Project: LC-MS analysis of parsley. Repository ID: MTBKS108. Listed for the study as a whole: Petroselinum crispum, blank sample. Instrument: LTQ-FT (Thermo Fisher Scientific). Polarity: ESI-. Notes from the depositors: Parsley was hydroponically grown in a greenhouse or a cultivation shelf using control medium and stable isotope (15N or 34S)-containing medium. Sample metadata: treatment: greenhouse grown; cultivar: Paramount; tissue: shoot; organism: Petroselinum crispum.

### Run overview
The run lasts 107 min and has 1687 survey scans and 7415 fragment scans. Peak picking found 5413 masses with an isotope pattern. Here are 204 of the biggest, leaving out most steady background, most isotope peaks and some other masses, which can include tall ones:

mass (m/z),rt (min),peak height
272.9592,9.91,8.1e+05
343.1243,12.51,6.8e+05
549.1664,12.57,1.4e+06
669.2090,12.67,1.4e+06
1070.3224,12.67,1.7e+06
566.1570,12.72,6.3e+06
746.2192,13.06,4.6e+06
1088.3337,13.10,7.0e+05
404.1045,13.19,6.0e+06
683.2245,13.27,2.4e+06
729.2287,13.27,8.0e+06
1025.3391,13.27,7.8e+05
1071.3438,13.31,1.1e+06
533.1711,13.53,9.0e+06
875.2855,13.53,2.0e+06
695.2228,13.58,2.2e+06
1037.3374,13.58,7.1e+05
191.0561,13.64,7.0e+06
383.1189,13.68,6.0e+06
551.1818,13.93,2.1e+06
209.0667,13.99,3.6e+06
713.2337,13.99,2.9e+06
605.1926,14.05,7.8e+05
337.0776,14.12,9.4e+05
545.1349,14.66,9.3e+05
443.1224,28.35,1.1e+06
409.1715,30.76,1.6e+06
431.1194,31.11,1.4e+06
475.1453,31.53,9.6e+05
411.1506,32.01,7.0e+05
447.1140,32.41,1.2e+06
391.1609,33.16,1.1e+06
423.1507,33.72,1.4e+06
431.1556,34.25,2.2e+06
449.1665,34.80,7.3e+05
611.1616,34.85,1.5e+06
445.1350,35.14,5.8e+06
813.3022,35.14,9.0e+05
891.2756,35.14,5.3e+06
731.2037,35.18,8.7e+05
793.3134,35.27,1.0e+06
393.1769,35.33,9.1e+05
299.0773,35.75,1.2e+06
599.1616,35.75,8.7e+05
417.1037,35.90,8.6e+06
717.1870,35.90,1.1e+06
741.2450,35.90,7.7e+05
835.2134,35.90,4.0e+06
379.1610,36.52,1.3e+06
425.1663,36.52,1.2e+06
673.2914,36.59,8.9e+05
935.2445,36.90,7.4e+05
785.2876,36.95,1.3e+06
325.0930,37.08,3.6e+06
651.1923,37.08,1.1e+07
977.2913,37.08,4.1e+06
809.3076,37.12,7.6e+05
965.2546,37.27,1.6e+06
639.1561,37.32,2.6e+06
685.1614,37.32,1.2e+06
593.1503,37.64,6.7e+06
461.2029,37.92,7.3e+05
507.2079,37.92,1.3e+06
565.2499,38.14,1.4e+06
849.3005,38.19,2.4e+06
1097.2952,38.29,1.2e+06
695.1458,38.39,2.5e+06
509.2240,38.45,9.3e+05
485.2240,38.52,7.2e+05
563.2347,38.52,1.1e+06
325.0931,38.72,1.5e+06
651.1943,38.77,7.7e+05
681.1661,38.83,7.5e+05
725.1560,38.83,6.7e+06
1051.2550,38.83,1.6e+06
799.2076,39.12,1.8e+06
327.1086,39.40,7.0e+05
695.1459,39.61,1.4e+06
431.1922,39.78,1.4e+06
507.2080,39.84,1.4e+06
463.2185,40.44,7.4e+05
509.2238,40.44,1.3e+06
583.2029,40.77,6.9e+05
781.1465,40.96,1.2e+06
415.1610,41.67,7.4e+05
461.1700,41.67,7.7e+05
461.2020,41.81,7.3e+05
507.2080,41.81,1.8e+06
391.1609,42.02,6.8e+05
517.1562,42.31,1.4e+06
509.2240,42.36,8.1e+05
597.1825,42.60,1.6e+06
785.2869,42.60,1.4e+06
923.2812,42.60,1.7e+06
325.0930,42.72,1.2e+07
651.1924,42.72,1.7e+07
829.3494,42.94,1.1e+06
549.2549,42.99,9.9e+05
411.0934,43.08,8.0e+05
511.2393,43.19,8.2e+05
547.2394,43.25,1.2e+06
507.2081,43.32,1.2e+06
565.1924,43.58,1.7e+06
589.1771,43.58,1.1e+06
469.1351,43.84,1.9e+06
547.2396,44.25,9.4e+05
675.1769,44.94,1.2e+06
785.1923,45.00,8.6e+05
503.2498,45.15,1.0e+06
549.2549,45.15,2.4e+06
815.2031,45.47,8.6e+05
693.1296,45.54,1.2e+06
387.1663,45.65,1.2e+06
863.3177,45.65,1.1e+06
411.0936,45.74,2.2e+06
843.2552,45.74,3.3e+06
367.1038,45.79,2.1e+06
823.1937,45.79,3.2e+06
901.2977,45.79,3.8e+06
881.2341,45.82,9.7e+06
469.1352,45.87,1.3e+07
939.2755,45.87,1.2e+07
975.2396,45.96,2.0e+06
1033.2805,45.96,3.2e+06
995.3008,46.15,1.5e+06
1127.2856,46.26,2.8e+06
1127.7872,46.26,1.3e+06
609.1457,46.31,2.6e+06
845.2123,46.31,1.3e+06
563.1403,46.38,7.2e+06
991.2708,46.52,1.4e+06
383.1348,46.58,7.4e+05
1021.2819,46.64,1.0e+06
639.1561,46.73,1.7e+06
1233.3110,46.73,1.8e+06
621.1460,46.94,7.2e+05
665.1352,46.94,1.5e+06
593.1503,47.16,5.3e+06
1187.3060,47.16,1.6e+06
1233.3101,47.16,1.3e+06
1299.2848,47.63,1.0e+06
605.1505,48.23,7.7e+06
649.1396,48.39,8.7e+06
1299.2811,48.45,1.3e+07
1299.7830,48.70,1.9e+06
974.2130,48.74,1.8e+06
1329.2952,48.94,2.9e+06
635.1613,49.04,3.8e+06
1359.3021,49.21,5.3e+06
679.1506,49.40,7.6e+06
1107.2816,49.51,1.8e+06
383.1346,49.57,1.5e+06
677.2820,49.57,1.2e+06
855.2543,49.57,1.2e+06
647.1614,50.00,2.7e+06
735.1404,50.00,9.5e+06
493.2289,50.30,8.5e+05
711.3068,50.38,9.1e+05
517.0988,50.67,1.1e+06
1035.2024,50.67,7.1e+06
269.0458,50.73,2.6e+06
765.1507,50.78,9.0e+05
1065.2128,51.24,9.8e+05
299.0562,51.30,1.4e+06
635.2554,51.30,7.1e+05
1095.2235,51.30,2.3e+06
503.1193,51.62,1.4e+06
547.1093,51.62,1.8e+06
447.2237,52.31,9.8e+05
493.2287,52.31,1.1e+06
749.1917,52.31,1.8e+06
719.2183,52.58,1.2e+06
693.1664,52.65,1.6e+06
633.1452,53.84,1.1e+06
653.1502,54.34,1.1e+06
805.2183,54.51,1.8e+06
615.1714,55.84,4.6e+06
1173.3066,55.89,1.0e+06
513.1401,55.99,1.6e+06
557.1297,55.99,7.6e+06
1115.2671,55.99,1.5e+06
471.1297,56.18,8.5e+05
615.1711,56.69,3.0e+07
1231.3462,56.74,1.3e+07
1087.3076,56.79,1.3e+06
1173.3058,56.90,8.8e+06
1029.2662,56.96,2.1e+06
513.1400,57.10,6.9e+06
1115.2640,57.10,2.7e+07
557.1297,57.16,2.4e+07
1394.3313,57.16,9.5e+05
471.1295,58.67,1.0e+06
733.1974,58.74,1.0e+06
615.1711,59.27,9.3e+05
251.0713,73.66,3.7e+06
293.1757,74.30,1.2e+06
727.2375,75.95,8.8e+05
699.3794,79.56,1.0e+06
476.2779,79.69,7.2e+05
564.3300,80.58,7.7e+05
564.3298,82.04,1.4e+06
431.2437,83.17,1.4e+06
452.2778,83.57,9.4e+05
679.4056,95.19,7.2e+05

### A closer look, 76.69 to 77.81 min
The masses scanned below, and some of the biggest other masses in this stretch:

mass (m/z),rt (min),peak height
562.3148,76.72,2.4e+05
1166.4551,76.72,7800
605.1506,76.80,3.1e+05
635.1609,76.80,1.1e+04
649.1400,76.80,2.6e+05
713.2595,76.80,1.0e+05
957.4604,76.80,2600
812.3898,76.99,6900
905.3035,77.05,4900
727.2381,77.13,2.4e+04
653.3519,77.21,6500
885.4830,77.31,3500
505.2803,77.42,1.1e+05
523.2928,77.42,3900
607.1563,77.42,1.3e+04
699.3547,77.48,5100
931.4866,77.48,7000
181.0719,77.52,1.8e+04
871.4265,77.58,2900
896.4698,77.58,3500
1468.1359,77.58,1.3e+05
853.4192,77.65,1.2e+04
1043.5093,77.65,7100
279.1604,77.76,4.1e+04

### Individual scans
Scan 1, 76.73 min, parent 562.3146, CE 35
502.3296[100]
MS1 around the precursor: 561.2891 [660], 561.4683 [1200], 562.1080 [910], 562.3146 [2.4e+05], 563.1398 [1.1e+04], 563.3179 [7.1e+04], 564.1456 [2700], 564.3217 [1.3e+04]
Tentative composition C27H49NO9P-. This scan alone may not settle the call. (p = 0.78)

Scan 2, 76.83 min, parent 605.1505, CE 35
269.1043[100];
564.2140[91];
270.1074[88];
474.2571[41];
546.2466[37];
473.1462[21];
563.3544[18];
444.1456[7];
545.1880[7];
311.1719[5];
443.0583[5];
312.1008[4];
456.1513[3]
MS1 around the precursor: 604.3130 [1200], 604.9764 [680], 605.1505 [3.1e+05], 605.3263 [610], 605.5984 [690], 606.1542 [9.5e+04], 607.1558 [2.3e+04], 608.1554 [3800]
Tentative composition C28H29O15-. This scan alone may not settle the call.

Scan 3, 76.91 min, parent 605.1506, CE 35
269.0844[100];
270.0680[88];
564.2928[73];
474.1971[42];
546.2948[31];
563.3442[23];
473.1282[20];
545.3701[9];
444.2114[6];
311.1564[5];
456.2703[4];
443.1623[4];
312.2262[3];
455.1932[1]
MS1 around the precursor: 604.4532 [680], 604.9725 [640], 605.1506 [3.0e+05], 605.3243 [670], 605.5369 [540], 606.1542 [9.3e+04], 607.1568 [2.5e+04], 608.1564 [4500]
Tentative composition C28H29O15-.

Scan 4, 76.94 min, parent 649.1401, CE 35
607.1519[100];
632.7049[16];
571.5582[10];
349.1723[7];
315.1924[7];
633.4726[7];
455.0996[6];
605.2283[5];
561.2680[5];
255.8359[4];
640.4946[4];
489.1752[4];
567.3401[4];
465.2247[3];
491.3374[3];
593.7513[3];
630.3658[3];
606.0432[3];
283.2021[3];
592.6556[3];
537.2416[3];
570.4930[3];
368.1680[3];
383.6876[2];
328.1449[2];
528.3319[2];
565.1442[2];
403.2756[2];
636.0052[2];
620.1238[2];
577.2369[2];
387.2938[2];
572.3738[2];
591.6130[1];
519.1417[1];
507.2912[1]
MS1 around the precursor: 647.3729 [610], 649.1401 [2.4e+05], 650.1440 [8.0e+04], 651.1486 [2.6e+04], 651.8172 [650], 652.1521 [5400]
Tentative composition C29H29O17-. Some main peaks are unassigned, so the spectrum may be mixed.

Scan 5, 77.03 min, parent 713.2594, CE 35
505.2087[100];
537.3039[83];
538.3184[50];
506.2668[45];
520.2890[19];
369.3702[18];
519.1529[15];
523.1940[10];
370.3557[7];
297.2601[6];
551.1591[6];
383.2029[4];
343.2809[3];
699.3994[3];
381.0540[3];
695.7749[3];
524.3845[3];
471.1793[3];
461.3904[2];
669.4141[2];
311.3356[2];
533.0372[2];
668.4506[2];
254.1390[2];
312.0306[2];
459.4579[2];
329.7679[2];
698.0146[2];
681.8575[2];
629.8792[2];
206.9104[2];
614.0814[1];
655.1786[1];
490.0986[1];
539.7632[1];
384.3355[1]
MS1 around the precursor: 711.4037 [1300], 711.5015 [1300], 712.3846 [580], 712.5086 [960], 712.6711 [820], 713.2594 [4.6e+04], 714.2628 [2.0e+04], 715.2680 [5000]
Tentative composition C40H41O12-.

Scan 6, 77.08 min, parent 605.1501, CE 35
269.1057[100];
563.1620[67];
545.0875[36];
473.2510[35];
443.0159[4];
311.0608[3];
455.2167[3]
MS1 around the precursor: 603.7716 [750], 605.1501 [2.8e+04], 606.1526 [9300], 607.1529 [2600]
Tentative composition C28H29O15-. This scan alone may not settle the call. Some main peaks are unassigned, so the spectrum may be mixed.

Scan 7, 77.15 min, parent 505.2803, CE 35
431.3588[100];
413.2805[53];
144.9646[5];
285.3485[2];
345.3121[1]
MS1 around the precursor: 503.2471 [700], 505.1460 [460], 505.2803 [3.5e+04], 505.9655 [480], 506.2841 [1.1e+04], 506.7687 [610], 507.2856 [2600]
Tentative composition C28H41O8-. This scan alone may not settle the call. Some main peaks are unassigned, so the spectrum may be mixed.

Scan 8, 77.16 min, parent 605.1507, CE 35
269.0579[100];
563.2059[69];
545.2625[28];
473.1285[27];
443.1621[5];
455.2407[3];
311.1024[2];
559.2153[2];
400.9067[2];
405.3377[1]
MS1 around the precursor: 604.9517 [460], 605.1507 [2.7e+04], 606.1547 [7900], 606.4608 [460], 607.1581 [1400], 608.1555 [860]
Tentative composition C28H29O15-. This scan alone may not settle the call. Some main peaks are unassigned, so the spectrum may be mixed.

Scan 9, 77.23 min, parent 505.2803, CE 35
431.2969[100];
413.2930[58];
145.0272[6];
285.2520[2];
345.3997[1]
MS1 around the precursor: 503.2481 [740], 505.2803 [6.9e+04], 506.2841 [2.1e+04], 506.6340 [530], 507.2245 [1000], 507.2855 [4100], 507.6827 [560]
Tentative composition C28H41O8-. Some main peaks are unassigned, so the spectrum may be mixed.

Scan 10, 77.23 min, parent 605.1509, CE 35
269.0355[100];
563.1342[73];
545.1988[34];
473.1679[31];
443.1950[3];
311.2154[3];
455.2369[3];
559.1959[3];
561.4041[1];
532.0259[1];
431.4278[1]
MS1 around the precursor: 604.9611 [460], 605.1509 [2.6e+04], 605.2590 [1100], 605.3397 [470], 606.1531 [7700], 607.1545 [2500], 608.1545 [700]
Tentative composition C28H29O15-. This scan alone may not settle the call. Some main peaks are unassigned, so the spectrum may be mixed.

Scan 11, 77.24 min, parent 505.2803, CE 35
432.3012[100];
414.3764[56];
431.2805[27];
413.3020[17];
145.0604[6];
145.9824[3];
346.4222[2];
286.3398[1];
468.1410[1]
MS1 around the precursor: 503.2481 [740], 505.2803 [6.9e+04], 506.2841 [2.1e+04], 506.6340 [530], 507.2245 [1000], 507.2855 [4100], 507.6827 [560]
Tentative composition C28H41O8-. This scan alone may not settle the call. Some main peaks are unassigned, so the spectrum may be mixed.

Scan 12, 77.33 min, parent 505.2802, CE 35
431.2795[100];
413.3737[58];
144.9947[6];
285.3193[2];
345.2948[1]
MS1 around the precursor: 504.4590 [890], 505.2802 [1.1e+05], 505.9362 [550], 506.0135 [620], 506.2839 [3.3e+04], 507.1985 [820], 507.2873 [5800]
Tentative composition C28H41O8-. (p = 0.82).
Fragment ions: 431.2795 C26H39O5- (loss of C2H2O3)

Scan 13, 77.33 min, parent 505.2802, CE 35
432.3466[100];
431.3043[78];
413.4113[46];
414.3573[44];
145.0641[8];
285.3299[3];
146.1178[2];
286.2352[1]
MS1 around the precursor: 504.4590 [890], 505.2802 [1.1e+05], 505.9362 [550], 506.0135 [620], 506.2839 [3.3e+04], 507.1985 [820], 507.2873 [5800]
Tentative composition C28H41O8-. Some main peaks are unassigned, so the spectrum may be mixed.

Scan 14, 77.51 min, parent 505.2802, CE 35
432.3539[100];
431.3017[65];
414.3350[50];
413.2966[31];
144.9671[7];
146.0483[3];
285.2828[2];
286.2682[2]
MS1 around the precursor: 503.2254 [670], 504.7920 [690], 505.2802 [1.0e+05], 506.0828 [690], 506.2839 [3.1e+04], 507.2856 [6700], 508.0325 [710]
Tentative composition C28H41O8-. This scan alone may not settle the call. Some main peaks are unassigned, so the spectrum may be mixed.

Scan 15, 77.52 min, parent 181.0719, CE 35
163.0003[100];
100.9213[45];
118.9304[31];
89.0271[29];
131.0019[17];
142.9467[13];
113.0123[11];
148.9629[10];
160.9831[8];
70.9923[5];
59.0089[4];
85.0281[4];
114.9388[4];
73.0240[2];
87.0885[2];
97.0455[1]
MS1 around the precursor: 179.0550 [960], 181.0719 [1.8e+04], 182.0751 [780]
Tentative composition C6H13O6-. Some main peaks are unassigned, so the spectrum may be mixed.

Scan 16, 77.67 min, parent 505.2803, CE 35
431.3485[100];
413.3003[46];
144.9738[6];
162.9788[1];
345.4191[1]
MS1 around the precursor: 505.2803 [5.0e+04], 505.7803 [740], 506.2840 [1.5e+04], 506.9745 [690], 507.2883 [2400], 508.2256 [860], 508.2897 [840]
Tentative composition C28H41O8-. This scan alone may not settle the call. Some main peaks are unassigned, so the spectrum may be mixed.

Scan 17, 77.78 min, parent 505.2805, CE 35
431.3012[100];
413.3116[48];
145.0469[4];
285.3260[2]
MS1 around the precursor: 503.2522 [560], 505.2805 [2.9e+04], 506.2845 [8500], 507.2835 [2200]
Tentative composition C28H41O8-. This scan alone may not settle the call. Some main peaks are unassigned, so the spectrum may be mixed.

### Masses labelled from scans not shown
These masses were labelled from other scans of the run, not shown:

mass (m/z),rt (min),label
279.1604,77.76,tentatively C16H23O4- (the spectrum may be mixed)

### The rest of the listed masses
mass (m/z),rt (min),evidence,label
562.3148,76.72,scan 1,tentatively C27H49NO9P-
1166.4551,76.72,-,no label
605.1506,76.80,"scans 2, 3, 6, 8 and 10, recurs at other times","tentatively C28H29O15- (perhaps background, or a peak's tail)"
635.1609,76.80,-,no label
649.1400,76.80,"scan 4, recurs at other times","tentatively C29H29O17- (the spectrum may be mixed) (perhaps background, or a peak's tail)"
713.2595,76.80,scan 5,tentatively C40H41O12-
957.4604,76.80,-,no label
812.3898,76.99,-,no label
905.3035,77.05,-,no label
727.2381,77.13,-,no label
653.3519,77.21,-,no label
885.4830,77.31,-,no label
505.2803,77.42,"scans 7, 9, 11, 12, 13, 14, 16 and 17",tentatively C28H41O8- (the spectrum may be mixed)
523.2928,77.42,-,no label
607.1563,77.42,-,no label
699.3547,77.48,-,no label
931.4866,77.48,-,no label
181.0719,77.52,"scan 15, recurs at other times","tentatively C6H13O6- (the spectrum may be mixed) (perhaps background, or a peak's tail)"
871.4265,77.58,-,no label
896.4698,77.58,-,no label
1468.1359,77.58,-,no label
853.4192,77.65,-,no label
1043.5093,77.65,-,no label